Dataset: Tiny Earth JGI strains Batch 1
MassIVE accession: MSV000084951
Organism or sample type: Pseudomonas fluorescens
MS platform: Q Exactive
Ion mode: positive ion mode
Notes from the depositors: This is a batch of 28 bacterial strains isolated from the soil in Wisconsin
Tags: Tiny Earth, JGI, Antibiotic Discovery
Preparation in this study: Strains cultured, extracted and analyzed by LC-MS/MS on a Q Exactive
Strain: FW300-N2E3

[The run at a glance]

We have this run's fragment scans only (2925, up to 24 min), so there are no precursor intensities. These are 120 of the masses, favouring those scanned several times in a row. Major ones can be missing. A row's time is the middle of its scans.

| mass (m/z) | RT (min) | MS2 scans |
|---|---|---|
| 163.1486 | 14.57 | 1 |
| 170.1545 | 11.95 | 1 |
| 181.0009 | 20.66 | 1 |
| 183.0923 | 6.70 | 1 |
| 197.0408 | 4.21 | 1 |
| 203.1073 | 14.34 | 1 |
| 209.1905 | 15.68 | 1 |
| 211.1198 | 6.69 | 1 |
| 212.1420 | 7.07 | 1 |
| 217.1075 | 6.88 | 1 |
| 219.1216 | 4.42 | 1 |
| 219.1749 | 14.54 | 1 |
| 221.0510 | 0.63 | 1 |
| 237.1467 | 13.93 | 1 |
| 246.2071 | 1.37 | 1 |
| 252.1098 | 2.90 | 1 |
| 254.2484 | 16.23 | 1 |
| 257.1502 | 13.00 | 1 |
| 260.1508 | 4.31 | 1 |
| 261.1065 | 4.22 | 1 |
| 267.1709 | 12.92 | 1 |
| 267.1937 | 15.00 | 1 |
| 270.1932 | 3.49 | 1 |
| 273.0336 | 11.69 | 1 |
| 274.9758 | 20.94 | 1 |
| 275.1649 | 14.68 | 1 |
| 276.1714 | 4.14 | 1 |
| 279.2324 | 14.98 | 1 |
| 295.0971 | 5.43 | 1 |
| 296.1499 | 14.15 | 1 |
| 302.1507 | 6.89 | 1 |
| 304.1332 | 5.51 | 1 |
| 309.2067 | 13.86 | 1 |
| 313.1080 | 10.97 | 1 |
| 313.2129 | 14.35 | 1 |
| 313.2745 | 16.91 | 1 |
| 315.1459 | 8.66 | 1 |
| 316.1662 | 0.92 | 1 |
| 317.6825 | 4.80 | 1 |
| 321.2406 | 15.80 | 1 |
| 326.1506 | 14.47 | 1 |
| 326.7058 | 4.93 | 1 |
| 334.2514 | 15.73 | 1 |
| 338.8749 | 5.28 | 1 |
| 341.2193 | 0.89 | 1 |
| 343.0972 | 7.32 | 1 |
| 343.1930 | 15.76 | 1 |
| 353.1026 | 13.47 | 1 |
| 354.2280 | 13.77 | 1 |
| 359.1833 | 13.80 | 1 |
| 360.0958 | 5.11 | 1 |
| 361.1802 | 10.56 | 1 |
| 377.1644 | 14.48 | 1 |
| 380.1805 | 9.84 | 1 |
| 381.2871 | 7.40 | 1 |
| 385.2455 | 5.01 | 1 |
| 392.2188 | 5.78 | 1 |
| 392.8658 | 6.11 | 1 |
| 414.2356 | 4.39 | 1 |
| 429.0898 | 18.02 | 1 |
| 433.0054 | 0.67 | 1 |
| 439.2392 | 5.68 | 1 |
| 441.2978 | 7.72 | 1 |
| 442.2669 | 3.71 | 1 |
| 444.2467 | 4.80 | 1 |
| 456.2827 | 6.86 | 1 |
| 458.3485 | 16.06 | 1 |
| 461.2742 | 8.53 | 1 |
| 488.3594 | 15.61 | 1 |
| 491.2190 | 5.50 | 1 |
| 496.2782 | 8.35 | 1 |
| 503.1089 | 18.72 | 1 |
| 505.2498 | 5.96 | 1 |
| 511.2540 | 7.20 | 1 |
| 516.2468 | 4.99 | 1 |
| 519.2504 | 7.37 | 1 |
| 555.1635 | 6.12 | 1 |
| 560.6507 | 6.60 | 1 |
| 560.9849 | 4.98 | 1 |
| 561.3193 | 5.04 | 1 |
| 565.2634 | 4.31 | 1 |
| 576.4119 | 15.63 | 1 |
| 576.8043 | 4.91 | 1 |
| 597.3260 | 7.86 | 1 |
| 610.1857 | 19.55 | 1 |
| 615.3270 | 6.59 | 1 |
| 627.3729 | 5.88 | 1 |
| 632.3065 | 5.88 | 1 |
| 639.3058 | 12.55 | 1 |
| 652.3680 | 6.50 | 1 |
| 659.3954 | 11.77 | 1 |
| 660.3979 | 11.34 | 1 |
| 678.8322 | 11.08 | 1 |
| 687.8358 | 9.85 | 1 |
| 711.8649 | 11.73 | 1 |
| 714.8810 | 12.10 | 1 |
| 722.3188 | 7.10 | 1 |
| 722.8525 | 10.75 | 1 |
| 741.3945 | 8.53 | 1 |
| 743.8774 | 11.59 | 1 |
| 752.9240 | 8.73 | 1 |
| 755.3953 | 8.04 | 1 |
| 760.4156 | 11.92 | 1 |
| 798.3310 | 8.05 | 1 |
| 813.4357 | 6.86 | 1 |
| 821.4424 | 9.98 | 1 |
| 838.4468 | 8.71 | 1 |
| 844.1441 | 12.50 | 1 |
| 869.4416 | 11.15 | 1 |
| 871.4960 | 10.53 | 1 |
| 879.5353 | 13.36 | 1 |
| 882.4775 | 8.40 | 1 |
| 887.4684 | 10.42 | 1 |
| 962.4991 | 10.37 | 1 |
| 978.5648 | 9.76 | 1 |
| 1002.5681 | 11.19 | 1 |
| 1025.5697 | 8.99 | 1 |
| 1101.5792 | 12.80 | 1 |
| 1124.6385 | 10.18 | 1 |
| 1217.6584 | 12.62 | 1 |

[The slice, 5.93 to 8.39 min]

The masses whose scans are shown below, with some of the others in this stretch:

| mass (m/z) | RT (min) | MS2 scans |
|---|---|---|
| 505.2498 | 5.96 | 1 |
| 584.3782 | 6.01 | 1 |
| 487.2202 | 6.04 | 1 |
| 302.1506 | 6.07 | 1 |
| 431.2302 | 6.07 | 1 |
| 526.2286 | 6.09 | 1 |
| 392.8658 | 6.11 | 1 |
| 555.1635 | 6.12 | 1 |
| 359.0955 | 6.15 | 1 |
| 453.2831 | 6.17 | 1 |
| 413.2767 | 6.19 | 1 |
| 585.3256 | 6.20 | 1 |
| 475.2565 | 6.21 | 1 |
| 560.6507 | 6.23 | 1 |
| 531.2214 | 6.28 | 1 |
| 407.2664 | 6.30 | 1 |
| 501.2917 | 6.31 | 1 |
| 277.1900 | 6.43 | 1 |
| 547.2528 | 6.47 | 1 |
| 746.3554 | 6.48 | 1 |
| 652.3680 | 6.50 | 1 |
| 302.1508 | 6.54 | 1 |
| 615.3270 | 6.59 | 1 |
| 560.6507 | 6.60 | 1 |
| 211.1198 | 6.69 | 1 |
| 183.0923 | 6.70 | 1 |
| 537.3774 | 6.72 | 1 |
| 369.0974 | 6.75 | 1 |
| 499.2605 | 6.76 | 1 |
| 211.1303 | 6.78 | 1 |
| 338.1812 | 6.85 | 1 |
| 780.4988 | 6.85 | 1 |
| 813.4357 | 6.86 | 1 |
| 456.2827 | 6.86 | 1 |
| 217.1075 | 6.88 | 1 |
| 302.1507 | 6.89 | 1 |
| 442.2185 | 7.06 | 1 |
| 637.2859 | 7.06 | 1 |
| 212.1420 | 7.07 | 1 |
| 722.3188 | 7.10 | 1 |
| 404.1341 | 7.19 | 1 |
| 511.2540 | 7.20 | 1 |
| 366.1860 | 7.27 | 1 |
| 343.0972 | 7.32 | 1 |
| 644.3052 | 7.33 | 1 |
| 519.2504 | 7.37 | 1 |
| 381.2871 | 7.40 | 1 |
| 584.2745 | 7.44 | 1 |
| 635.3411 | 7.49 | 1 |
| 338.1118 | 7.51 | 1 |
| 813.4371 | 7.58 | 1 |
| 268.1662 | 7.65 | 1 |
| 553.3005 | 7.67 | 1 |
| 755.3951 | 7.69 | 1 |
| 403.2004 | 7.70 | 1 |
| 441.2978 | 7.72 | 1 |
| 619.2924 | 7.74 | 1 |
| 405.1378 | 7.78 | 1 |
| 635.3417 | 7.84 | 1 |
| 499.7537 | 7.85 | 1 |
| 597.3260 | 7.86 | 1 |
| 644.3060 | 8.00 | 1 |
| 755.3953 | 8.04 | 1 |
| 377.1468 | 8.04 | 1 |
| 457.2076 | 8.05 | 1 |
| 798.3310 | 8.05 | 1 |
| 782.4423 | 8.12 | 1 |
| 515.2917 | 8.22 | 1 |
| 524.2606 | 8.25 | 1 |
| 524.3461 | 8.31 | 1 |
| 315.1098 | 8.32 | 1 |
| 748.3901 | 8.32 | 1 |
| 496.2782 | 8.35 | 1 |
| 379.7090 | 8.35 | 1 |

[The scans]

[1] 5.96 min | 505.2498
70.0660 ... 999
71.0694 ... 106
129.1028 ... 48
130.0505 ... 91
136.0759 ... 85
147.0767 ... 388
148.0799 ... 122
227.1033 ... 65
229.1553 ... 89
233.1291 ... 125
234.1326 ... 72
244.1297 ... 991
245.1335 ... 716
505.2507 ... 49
The ion is C24H34N5O7+. Likely class: Polypeptides. The selected precursor is its M+1 isotope peak.

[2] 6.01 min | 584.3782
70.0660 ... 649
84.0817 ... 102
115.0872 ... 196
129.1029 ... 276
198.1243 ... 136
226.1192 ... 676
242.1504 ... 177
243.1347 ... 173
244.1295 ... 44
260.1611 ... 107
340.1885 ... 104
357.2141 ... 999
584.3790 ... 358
C27H50N7O7+; most likely C27H49N7O7 as [M+H]+. No structure assigned.
Fragment ions:
- m/z 584.3790 precursor
- m/z 357.2141 C16H29N4O5+
- m/z 340.1885 C16H26N3O5+
- m/z 260.1611 C11H22N3O4+
- m/z 244.1295 C10H18N3O4+
- m/z 243.1347 C11H19N2O4+
- m/z 242.1504 C11H20N3O3+
- m/z 226.1192 C10H16N3O3+
- m/z 198.1243 C9H16N3O2+
- m/z 129.1029 C6H13N2O+
- m/z 115.0872 C5H11N2O+
- m/z 84.0817 C5H10N+
- m/z 70.0660 C4H8N+
Structure candidates for C27H49N7O7 [M+H]+, most likely first:
- CC(C)CC(NC(=O)C(CCC(N)=O)NC(=O)C1CCCN1C(=O)C(NC(=O)C(N)CCCCN)C(C)C)C(=O)O (in silico) 0.09
- CCC(C)C(NC(=O)C(CCC(N)=O)NC(=O)C1CCCN1C(=O)C(NC(=O)C(N)CCCCN)C(C)C)C(=O)O (in silico) 0.03
- something else 0.88

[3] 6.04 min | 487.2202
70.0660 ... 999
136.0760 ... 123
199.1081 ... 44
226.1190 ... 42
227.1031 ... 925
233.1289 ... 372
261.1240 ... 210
The ion is C24H31N4O7+.
Fragment ions:
- m/z 261.1240 C14H17N2O3+
- m/z 233.1289 C13H17N2O2+
- m/z 227.1031 C10H15N2O4+
- m/z 226.1190 C10H16N3O3+
- m/z 199.1081 C9H15N2O3+
- m/z 136.0760 C8H10NO+
- m/z 70.0660 C4H8N+

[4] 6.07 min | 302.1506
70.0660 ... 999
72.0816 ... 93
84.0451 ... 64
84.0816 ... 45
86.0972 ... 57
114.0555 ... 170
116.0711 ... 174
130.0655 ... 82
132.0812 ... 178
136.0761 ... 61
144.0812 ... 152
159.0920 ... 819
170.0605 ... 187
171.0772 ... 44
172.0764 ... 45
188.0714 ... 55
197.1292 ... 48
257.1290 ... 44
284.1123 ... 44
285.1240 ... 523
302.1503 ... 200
The ion is C16H20N3O3+. Likely class: Carboxylic acids and derivatives. May be an in-source fragment.
Fragment ions:
- m/z 302.1503 precursor
- m/z 285.1240 C16H17N2O3+ (loss of NH3)
- m/z 257.1290 C15H17N2O2+ (loss of CH3NO)
- m/z 197.1292 C10H17N2O2+ (loss of C6H3NO)
- m/z 188.0714 C11H10NO2+ (loss of C5H10N2O)
- m/z 172.0764 C11H10NO+ (loss of C5H10N2O2)
- m/z 171.0772 C7H11N2O3+ (loss of C9H9N)
- m/z 170.0605 C11H8NO+ (loss of C5H12N2O2)
- m/z 159.0920 C10H11N2+ (loss of C6H9NO3)
- m/z 144.0812 C10H10N+ (loss of C6H10N2O3)
- m/z 136.0761 C8H10NO+ (loss of C8H10N2O2)
- m/z 132.0812 C9H10N+ (loss of C7H10N2O3)
- m/z 130.0655 C9H8N+ (loss of C7H12N2O3)
- m/z 116.0711 C5H10NO2+ (loss of C11H10N2O)
- m/z 114.0555 C5H8NO2+ (loss of C11H12N2O)
- m/z 86.0972 C5H12N+
- m/z 84.0816 C5H10N+
- m/z 84.0451 C4H6NO+
- m/z 72.0816 C4H10N+
- m/z 70.0660 C4H8N+

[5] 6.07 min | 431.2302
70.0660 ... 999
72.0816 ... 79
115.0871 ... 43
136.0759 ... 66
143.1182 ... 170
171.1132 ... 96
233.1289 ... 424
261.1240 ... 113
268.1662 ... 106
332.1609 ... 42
C22H31N4O5+; most likely C22H30N4O5 as [M+H]+. No structure assigned. Likely class: Carboxylic acids and derivatives.
Fragment ions:
- m/z 332.1609 C17H22N3O4+ (loss of C5H9NO)
- m/z 268.1662 C13H22N3O3+ (loss of C9H9NO2)
- m/z 261.1240 C14H17N2O3+ (loss of C8H14N2O2)
- m/z 233.1289 C13H17N2O2+ (loss of C9H14N2O3)
- m/z 171.1132 C8H15N2O2+
- m/z 143.1182 C7H15N2O+
- m/z 136.0759 C8H10NO+
- m/z 115.0871 C5H11N2O+
- m/z 72.0816 C4H10N+
- m/z 70.0660 C4H8N+

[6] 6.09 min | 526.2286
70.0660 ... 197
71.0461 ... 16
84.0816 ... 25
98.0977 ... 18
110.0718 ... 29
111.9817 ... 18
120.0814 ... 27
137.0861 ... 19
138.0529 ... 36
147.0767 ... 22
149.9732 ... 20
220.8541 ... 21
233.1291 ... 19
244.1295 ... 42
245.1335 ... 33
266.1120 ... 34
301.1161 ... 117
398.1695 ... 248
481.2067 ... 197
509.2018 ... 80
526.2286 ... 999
C24H33N5NaO7+; most likely C24H33N5O7 as [M+Na]+. No structure assigned.
Fragment ions:
- m/z 526.2286 precursor
- m/z 509.2018 C24H30N4NaO7+ (loss of NH3)
- m/z 481.2067 C23H30N4NaO6+ (loss of CH3NO)
- m/z 266.1120 C10H17N3NaO4+
- m/z 245.1335 C19H17+
- m/z 244.1295 C10H18N3O4+
- m/z 233.1291 C13H17N2O2+
- m/z 147.0767 C5H11N2O3+
- m/z 138.0529 C5H9NNaO2+
- m/z 120.0814 C8H10N+
- m/z 110.0718 C5H8N3+
- m/z 98.0977 C6H12N+
- m/z 84.0816 C5H10N+
- m/z 70.0660 C4H8N+

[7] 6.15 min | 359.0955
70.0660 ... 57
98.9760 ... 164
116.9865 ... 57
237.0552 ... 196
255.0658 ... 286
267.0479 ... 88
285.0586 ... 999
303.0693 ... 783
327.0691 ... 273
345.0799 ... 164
Formula only (level 4): ion C19H19O5S+; adduct uncertain.
Fragment ions:
- m/z 345.0799 C18H17O5S+ (loss of CH2)
- m/z 327.0691 C18H15O4S+ (loss of CH4O)
- m/z 303.0693 C16H15O4S+ (loss of C3H4O)
- m/z 285.0586 C16H13O3S+ (loss of C3H6O2)
- m/z 267.0479 C16H11O2S+ (loss of C3H8O3)
- m/z 255.0658 C15H11O4+ (loss of C4H8OS)
- m/z 237.0552 C15H9O3+ (loss of C4H10O2S)
- m/z 98.9760 H3O4S+

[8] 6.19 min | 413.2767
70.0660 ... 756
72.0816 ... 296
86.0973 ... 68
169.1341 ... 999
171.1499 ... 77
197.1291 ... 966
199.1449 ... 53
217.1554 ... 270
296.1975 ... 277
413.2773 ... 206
C20H37N4O5+; most likely C20H36N4O5 as [M+H]+. No structure assigned. Likely class: Polypeptides.
Fragment ions:
- m/z 413.2773 precursor
- m/z 296.1975 C15H26N3O3+ (loss of C5H11NO2)
- m/z 217.1554 C10H21N2O3+ (loss of C10H16N2O2)
- m/z 199.1449 C10H19N2O2+
- m/z 197.1291 C10H17N2O2+
- m/z 171.1499 C9H19N2O+
- m/z 169.1341 C9H17N2O+
- m/z 86.0973 C5H12N+
- m/z 72.0816 C4H10N+
- m/z 70.0660 C4H8N+
Structure candidates for C20H36N4O5 [M+H]+, most likely first:
- CC(C)C(NC(=O)C(NC(=O)C(NC(=O)C1CCCN1)C(C)C)C(C)C)C(=O)O (in silico) 0.20
- something else 0.80

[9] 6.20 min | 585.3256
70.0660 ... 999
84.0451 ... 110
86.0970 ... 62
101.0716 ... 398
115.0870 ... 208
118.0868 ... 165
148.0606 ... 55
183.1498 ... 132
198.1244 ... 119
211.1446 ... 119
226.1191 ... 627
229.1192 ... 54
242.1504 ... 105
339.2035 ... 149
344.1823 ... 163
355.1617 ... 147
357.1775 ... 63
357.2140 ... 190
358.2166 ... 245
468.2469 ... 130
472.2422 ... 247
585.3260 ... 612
C26H45N6O9+; most likely C26H44N6O9 as [M+H]+. No structure assigned.
Fragment ions:
- m/z 585.3260 precursor
- m/z 472.2422 C20H34N5O8+ (loss of C6H11NO)
- m/z 468.2469 C21H34N5O7+ (loss of C5H11NO2)
- m/z 358.2166 C23H26N4+•
- m/z 357.1775 C15H25N4O6+
- m/z 355.1617 C15H23N4O6+
- m/z 344.1823 C15H26N3O6+
- m/z 242.1504 C11H20N3O3+
- m/z 229.1192 C10H17N2O4+
- m/z 226.1191 C10H16N3O3+
- m/z 211.1446 C11H19N2O2+
- m/z 198.1244 C9H16N3O2+
- m/z 183.1498 C10H19N2O+
- m/z 148.0606 C5H10NO4+
- m/z 118.0868 C5H12NO2+
- m/z 115.0870 C5H11N2O+
- m/z 101.0716 C4H9N2O+
- m/z 86.0970 C5H12N+
- m/z 84.0451 C4H6NO+
- m/z 70.0660 C4H8N+

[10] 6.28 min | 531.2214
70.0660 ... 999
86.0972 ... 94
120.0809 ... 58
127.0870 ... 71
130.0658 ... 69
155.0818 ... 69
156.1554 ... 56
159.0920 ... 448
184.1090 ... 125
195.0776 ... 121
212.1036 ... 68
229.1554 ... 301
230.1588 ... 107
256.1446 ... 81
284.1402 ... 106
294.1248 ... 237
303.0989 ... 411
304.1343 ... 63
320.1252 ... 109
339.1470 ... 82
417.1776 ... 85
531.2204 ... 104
C24H31N6O8+; most likely C24H30N6O8 as [M+H]+. No structure assigned. Likely class: Polypeptides.
Fragment ions:
- m/z 531.2204 precursor
- m/z 417.1776 C20H25N4O6+ (loss of C4H6N2O2)
- m/z 339.1470 C18H19N4O3+ (loss of C6H12N2O5)
- m/z 320.1252 C15H18N3O5+
- m/z 304.1343 C20H18NO2+
- m/z 303.0989 C15H15N2O5+
- m/z 294.1248 C17H16N3O2+
- m/z 284.1402 C16H18N3O2+
- m/z 256.1446 C15H18N3O+
- m/z 229.1554 C11H21N2O3+
- m/z 212.1036 C9H14N3O3+
- m/z 195.0776 C9H11N2O3+
- m/z 184.1090 C8H14N3O2+
- m/z 159.0920 C10H11N2+
- m/z 155.0818 C7H11N2O2+
- m/z 130.0658 C9H8N+
- m/z 127.0870 C6H11N2O+
- m/z 120.0809 C8H10N+
- m/z 86.0972 C5H12N+
- m/z 70.0660 C4H8N+
Structure candidates for C24H30N6O8 [M+H]+, most likely first:
- NC(=O)CC(N)C(=O)N1CCCC1C(=O)NC(Cc1c[nH]c2ccccc12)C(=O)NC(CC(=O)O)C(=O)O (in silico) 0.22
- something else 0.78

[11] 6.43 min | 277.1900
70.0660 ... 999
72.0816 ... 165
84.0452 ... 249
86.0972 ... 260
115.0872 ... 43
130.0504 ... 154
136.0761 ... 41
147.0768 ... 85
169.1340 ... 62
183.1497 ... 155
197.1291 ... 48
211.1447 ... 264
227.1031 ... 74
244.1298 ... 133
Low-mass fragments fit 169.1340 C9H17N2O+, 86.0972 C5H12N+, 84.0452 C4H6NO+.

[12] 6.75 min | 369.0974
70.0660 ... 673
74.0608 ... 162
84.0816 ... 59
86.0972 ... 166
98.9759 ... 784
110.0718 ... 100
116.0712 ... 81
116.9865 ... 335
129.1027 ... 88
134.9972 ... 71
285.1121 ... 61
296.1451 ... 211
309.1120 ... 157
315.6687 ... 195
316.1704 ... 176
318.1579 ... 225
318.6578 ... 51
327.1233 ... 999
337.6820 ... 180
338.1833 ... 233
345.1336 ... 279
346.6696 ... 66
Low-mass fragments fit 129.1027 C6H13N2O+, 116.0712 C5H10NO2+, 110.0718 C5H8N3+, 86.0972 C5H12N+, 74.0608 C3H8NO+.

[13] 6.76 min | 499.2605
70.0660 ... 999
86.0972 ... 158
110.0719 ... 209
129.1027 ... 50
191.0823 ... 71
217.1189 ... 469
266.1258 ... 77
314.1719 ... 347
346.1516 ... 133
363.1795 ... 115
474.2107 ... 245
Low-mass fragments fit 129.1027 C6H13N2O+, 110.0719 C5H8N3+, 86.0972 C5H12N+.

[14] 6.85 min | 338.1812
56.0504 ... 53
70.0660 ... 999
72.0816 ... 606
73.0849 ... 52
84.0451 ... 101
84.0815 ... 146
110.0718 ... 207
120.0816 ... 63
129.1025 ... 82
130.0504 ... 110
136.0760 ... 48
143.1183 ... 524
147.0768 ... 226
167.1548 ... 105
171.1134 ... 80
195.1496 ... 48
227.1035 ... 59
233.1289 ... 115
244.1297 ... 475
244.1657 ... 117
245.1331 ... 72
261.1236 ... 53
Low-mass fragments fit 171.1134 C8H15N2O2+, 167.1548 C10H19N2+, 147.0768 C5H11N2O3+, 143.1183 C7H15N2O+, 130.0504 C5H8NO3+, 129.1025 C6H13N2O+, 120.0816 C8H10N+, 110.0718 C5H8N3+, 84.0815 C5H10N+, 84.0451 C4H6NO+.

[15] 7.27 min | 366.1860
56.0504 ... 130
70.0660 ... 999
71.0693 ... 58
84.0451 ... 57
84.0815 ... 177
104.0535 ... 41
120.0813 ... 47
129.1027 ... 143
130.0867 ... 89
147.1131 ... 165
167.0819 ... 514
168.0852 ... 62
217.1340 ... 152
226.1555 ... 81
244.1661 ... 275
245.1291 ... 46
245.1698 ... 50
Low-mass fragments fit 167.0819 C8H11N2O2+, 147.1131 C6H15N2O2+, 130.0867 C6H12NO2+, 129.1027 C6H13N2O+, 84.0815 C5H10N+, 84.0451 C4H6NO+.

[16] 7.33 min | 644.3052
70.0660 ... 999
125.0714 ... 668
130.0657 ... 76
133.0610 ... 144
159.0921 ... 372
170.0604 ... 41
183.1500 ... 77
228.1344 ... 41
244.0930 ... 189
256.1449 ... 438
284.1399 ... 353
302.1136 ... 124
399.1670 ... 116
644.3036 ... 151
C30H42N7O9+; most likely C30H41N7O9 as [M+H]+. No structure assigned.
Fragment ions:
- m/z 644.3036 precursor
- m/z 302.1136 C13H14N6O3+•
- m/z 284.1399 C16H18N3O2+
- m/z 256.1449 C15H18N3O+
- m/z 244.0930 C9H14N3O5+
- m/z 228.1344 C10H18N3O3+
- m/z 183.1500 C10H19N2O+
- m/z 170.0604 C11H8NO+
- m/z 159.0921 C10H11N2+
- m/z 133.0610 C4H9N2O3+
- m/z 130.0657 C9H8N+
- m/z 125.0714 C6H9N2O+
- m/z 70.0660 C4H8N+
Structure candidates for C30H41N7O9 [M+H]+, most likely first:
- CC(C)C(NC(=O)C(CCC(N)=O)NC(=O)C(CC(=O)O)NC(=O)C(Cc1c[nH]c2ccccc12)NC(=O)C1CCCN1)C(=O)O (in silico) 0.19
- something else 0.81

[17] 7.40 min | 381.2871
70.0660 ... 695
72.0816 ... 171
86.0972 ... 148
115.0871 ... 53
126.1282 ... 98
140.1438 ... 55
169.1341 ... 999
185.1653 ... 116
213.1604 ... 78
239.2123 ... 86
Low-mass fragments fit 169.1341 C9H17N2O+, 140.1438 C9H18N+, 126.1282 C8H16N+, 115.0871 C5H11N2O+, 86.0972 C5H12N+.

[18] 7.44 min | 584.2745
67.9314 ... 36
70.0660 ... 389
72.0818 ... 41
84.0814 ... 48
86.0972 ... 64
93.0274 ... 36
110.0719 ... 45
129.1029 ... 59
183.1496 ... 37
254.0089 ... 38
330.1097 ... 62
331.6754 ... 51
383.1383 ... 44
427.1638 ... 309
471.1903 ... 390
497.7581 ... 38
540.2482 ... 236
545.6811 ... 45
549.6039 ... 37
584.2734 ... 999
C24H43N5NaO8S+; most likely C24H43N5O8S as [M+Na]+. No structure assigned. This scan alone may not settle the call.
Fragment ions:
- m/z 584.2734 precursor
- m/z 540.2482 C22H39N5NaO7S+ (loss of C2H4O)
- m/z 471.1903 C18H32N4NaO7S+ (loss of C6H11NO)
- m/z 427.1638 C16H28N4NaO6S+ (loss of C8H15NO2)
- m/z 383.1383 C14H24N4NaO5S+
- m/z 330.1097 C8H20N5O7S+
- m/z 183.1496 C10H19N2O+
- m/z 129.1029 C6H13N2O+
- m/z 110.0719 C5H8N3+
- m/z 86.0972 C5H12N+
- m/z 84.0814 C5H10N+
- m/z 72.0818 C4H10N+
- m/z 70.0660 C4H8N+

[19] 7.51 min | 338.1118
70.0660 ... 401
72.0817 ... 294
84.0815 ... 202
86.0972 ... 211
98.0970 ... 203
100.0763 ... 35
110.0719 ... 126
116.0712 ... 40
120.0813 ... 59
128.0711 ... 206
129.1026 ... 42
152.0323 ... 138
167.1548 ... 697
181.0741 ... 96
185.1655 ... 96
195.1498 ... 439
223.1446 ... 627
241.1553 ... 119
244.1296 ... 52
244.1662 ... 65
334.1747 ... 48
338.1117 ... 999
The ion is C16H17N3NaO4+. This ion alone may not settle the call.

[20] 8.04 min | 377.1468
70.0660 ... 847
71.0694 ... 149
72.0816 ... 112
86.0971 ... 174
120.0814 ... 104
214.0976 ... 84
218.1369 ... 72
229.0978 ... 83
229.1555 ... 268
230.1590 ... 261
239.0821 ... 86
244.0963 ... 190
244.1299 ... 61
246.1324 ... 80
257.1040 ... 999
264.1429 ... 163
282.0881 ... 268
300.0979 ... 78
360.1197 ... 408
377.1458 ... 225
[M+H]+ of C17H20N4O6; a weak lead is Riboflavin, Cc1cc2nc3c(=O)[nH]c(=O)nc-3n(CC(O)C(O)C(O)CO)c2cc1C or something close to it.
Fragment ions:
- m/z 377.1458 precursor
- m/z 360.1197 C17H18N3O6+ (loss of NH3)
- m/z 282.0881 C15H12N3O3+
- m/z 257.1040 C13H13N4O2+ (loss of C4H8O4)
- m/z 244.0963 C12H12N4O2+•
- m/z 239.0821 C14H11N2O2+ (loss of C3H10N2O4)
- m/z 229.0978 C13H13N2O2+ (loss of C4H8N2O4)
- m/z 214.0976 C12H12N3O+ (loss of C5H9NO5)
- m/z 120.0814 C8H10N+
- m/z 86.0971 C5H12N+
- m/z 72.0816 C4H10N+
- m/z 70.0660 C4H8N+
Structure candidates for C17H20N4O6 [M+H]+, most likely first:
- Riboflavin, Cc1cc2nc3c(=O)[nH]c(=O)nc-3n(CC(O)C(O)C(O)CO)c2cc1C 0.46
- Cc1cc(CC(O)C(O)C(O)CO)c2nc3[nH]c(=O)[nH]c(=O)c3nc2c1C 0.04
- something else 0.50

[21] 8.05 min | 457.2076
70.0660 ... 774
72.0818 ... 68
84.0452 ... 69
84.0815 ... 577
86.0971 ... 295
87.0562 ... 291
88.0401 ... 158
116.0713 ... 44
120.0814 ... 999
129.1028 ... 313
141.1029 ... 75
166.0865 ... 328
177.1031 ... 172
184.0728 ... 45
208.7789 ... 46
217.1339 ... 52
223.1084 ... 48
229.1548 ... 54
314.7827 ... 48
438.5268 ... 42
Low-mass fragments fit 141.1029 C7H13N2O+, 129.1028 C6H13N2O+, 120.0814 C8H10N+, 88.0401 C3H6NO2+, 86.0971 C5H12N+, 84.0815 C5H10N+, 84.0452 C4H6NO+.

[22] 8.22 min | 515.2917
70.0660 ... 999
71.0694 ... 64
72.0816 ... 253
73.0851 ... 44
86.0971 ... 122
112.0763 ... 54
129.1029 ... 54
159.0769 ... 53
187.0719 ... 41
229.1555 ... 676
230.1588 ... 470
Tentative composition C23H40N5O8+. The selected precursor is its M+1 isotope peak.

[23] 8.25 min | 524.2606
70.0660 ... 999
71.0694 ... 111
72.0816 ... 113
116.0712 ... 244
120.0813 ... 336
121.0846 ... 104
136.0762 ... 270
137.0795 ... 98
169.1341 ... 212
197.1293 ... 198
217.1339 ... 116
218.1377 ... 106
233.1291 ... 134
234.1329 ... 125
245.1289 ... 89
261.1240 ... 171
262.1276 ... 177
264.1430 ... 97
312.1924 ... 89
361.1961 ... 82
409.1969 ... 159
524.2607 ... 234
Low-mass fragments fit 169.1341 C9H17N2O+, 136.0762 C8H10NO+, 120.0813 C8H10N+, 116.0712 C5H10NO2+.

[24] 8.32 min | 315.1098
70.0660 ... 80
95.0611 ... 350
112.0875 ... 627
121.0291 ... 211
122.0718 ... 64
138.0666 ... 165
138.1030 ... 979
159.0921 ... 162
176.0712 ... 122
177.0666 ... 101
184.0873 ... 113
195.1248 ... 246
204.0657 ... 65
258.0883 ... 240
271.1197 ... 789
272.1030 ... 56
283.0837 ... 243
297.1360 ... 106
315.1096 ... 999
Losses from the precursor: CH4O to 283.0837, CO2 to 271.1197. Candidate ion formulas, none certain: C15H15N4O4+ 0.62. Top candidate: [M+H]+ of C15H14N4O4. If C15H15N4O4+: assigned product ions: 283.0837 C14H11N4O3+, 271.1197 C14H15N4O2+, 258.0883 C13H12N3O3+, 204.0657 C11H10NO3+, 184.0873 C11H10N3+, 177.0666 C9H9N2O2+, 176.0712 C10H10NO2+, 159.0921 C10H11N2+, 138.0666 C6H8N3O+, 122.0718 C6H8N3+, 121.0291 C7H5O2+, 112.0875 C5H10N3+, 95.0611 C5H7N2+, 70.0660 C4H8N+.

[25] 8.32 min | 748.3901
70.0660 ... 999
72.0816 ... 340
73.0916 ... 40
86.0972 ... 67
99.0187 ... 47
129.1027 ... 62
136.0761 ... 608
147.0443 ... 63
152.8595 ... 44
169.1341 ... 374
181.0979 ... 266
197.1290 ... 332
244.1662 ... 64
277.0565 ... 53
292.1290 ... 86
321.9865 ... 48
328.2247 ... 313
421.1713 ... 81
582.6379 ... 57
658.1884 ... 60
[M+H]+ of C35H53N7O11; a weak lead is CC(C)CC(NC(=O)C(NC(=O)C1CCCN1C(=O)C(CCC(=O)O)NC(=O)C(CCC(N)=O)NC(=O)C(N)Cc1ccc(O)cc1)C(C)C)C(=O)O or something close to it. Likely class: Carboxylic acids and derivatives.
Fragment ions:
- m/z 421.1713 C18H29O11+
- m/z 277.0565 C10H13O9+
- m/z 244.1662 C11H22N3O3+
- m/z 197.1290 C10H17N2O2+
- m/z 181.0979 C9H13N2O2+
- m/z 169.1341 C9H17N2O+
- m/z 147.0443 C9H7O2+
- m/z 136.0761 C8H10NO+
- m/z 129.1027 C6H13N2O+
- m/z 99.0187 C3H3N2O2+
- m/z 86.0972 C5H12N+
- m/z 72.0816 C4H10N+
- m/z 70.0660 C4H8N+

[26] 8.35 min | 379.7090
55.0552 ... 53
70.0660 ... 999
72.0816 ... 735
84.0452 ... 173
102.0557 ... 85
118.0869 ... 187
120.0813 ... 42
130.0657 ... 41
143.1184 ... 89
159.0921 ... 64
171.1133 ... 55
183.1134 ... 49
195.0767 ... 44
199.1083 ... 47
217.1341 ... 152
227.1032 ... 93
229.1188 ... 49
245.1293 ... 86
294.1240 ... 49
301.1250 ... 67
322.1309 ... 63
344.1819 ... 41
Low-mass fragments fit 171.1133 C8H15N2O2+, 159.0921 C10H11N2+, 143.1184 C7H15N2O+, 118.0869 C5H12NO2+, 102.0557 C4H8NO2+, 84.0452 C4H6NO+.

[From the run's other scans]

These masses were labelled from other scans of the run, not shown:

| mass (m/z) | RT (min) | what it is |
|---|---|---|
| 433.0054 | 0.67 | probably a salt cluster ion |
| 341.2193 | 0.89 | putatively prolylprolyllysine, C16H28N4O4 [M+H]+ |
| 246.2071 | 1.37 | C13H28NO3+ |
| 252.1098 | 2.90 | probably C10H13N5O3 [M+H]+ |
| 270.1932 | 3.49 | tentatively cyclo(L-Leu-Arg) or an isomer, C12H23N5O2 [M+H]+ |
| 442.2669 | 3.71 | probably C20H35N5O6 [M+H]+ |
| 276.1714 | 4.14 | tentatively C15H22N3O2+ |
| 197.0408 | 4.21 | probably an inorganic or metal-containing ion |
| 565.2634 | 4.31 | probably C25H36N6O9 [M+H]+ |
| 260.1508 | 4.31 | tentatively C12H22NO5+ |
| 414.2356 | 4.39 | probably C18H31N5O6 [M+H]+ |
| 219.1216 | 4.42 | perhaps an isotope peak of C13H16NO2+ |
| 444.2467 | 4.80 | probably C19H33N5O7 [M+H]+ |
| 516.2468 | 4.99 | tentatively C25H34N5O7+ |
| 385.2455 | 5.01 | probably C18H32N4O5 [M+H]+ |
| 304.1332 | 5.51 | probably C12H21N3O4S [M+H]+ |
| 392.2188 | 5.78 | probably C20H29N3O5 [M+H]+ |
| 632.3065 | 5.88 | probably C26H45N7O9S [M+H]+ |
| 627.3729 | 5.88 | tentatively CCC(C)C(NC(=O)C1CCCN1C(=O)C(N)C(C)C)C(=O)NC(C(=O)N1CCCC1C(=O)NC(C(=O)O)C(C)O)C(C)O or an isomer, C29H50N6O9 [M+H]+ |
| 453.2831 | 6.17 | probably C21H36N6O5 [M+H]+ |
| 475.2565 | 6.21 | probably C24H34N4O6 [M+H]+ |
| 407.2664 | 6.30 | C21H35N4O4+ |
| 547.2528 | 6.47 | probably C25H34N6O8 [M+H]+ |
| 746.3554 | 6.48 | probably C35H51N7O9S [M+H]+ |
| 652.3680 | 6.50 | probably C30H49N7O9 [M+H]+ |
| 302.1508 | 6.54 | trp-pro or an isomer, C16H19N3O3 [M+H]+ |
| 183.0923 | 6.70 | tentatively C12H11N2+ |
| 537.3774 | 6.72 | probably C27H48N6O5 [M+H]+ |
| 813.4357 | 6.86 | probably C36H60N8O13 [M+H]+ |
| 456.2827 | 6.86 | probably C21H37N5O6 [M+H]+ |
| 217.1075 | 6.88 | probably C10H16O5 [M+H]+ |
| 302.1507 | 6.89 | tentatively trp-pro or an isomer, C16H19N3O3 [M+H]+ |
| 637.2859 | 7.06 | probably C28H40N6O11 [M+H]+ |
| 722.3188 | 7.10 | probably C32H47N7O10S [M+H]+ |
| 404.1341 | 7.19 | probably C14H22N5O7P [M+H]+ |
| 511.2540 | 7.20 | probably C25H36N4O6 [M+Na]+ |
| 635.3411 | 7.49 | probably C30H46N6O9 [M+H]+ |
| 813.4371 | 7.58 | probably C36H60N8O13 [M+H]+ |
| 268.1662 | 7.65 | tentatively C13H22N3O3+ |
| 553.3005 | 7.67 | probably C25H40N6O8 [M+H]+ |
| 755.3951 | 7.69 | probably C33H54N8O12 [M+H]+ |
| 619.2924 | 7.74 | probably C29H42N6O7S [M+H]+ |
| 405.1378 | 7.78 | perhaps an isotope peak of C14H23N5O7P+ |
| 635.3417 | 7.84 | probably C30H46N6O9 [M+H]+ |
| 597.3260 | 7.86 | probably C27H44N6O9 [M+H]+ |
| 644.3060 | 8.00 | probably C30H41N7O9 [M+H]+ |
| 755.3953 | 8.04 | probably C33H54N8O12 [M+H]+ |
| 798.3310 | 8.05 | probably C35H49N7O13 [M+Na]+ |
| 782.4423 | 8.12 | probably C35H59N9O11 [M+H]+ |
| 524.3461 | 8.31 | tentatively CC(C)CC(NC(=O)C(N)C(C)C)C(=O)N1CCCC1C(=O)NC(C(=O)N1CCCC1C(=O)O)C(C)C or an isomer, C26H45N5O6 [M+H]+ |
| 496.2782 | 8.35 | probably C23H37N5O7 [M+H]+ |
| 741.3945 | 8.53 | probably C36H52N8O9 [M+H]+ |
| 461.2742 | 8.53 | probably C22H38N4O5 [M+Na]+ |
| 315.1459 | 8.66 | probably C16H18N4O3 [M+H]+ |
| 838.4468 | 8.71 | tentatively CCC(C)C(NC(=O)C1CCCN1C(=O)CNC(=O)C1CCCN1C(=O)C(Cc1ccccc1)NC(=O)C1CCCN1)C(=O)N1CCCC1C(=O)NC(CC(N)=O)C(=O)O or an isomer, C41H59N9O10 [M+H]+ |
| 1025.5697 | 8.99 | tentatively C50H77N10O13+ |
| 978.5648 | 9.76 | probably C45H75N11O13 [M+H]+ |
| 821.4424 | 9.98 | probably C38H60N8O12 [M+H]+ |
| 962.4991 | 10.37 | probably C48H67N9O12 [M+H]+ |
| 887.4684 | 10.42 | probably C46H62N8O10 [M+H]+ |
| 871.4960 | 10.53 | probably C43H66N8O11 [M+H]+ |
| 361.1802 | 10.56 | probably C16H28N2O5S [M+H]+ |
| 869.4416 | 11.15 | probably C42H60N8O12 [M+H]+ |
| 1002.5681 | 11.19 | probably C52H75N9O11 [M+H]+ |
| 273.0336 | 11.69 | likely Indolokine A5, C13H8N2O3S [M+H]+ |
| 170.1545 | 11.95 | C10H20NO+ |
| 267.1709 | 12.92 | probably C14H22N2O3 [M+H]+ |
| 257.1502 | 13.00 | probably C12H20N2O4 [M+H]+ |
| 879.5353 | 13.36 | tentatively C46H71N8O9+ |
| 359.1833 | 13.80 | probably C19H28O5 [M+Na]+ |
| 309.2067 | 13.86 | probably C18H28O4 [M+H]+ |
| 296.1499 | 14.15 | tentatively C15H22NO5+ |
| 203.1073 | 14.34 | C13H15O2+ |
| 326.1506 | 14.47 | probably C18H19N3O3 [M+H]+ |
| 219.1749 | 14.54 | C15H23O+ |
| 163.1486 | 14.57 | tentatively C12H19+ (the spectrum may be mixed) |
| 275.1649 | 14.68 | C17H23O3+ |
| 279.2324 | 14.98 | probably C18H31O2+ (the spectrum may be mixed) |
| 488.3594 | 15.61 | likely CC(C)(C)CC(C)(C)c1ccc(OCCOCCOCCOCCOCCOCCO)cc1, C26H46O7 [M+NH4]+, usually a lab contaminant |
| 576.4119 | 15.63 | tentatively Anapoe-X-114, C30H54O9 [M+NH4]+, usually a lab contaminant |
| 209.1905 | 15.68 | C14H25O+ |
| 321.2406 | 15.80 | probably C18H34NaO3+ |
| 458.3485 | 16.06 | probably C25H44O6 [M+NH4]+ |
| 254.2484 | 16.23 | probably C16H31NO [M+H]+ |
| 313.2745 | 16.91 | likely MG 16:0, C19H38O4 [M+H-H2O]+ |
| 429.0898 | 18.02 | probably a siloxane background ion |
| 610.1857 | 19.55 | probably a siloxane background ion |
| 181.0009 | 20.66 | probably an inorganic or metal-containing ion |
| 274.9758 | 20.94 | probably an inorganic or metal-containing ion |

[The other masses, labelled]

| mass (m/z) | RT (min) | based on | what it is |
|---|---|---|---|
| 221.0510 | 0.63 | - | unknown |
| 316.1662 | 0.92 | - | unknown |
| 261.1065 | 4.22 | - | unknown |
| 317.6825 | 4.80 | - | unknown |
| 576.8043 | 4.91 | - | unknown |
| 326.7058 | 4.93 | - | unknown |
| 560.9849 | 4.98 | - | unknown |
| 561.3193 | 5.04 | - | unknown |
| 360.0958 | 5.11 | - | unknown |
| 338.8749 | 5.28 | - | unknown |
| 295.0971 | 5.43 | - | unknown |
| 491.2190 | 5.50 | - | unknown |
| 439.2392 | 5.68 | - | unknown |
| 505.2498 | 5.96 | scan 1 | perhaps an isotope peak of C24H34N5O7+ |
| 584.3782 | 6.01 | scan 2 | probably C27H49N7O7 [M+H]+ |
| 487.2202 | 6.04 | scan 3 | C24H31N4O7+ |
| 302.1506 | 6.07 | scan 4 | C16H20N3O3+ |
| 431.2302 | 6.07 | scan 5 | probably C22H30N4O5 [M+H]+ |
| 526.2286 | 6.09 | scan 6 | probably C24H33N5O7 [M+Na]+ |
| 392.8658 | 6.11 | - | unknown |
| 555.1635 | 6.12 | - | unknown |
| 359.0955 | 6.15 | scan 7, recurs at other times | C19H19O5S+ (perhaps background, or a peak's tail) |
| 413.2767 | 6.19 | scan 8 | probably C20H36N4O5 [M+H]+ |
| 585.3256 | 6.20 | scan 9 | probably C26H44N6O9 [M+H]+ |
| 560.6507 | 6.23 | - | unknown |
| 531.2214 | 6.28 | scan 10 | probably C24H30N6O8 [M+H]+ |
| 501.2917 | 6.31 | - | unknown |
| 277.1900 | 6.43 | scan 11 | unknown |
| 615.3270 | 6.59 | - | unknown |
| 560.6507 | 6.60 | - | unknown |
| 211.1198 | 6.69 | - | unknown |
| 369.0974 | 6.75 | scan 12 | unknown |
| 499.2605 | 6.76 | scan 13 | unknown |
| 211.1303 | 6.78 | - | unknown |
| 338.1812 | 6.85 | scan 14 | unknown |
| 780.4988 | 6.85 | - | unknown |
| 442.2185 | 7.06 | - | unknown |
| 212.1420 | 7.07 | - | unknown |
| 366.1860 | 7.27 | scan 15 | unknown |
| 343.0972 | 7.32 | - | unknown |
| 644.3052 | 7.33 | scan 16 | probably C30H41N7O9 [M+H]+ |
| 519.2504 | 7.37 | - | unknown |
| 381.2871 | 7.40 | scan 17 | unknown |
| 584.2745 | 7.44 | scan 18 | probably C24H43N5O8S [M+Na]+ |
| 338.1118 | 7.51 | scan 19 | probably C16H17N3NaO4+ |
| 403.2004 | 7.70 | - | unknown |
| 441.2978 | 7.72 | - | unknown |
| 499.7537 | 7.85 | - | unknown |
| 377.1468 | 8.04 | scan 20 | tentatively Riboflavin or an isomer, C17H20N4O6 [M+H]+ |
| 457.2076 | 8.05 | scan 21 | unknown |
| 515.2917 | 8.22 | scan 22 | perhaps an isotope peak of C23H40N5O8+ |
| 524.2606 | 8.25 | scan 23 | unknown |
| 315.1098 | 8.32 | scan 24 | unknown |
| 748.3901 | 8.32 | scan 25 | tentatively CC(C)CC(NC(=O)C(NC(=O)C1CCCN1C(=O)C(CCC(=O)O)NC(=O)C(CCC(N)=O)NC(=O)C(N)Cc1ccc(O)cc1)C(C)C)C(=O)O or an isomer, C35H53N7O11 [M+H]+ |
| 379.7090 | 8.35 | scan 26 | unknown |
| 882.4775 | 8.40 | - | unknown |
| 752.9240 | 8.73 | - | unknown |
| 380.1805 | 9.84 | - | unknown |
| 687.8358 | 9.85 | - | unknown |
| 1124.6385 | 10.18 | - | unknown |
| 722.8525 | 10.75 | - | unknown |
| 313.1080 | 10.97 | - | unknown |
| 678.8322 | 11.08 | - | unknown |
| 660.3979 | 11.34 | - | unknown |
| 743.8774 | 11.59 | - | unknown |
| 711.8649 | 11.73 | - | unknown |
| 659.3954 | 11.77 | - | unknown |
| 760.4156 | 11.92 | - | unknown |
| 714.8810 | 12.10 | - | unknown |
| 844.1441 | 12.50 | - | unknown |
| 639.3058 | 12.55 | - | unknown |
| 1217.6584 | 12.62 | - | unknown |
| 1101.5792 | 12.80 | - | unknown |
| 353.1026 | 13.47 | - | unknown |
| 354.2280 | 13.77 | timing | probably [M+NH4]+ of the molecule that gives 359.1833 (C19H28O5) |
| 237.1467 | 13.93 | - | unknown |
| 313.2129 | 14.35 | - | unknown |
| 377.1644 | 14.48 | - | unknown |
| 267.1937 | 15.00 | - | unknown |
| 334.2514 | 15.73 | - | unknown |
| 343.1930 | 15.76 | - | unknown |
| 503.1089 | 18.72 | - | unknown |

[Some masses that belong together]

- At 13.80 min, 2 masses probably come from one molecule, C19H28O5: 359.1833 [M+Na]+ and 354.2280 [M+NH4]+.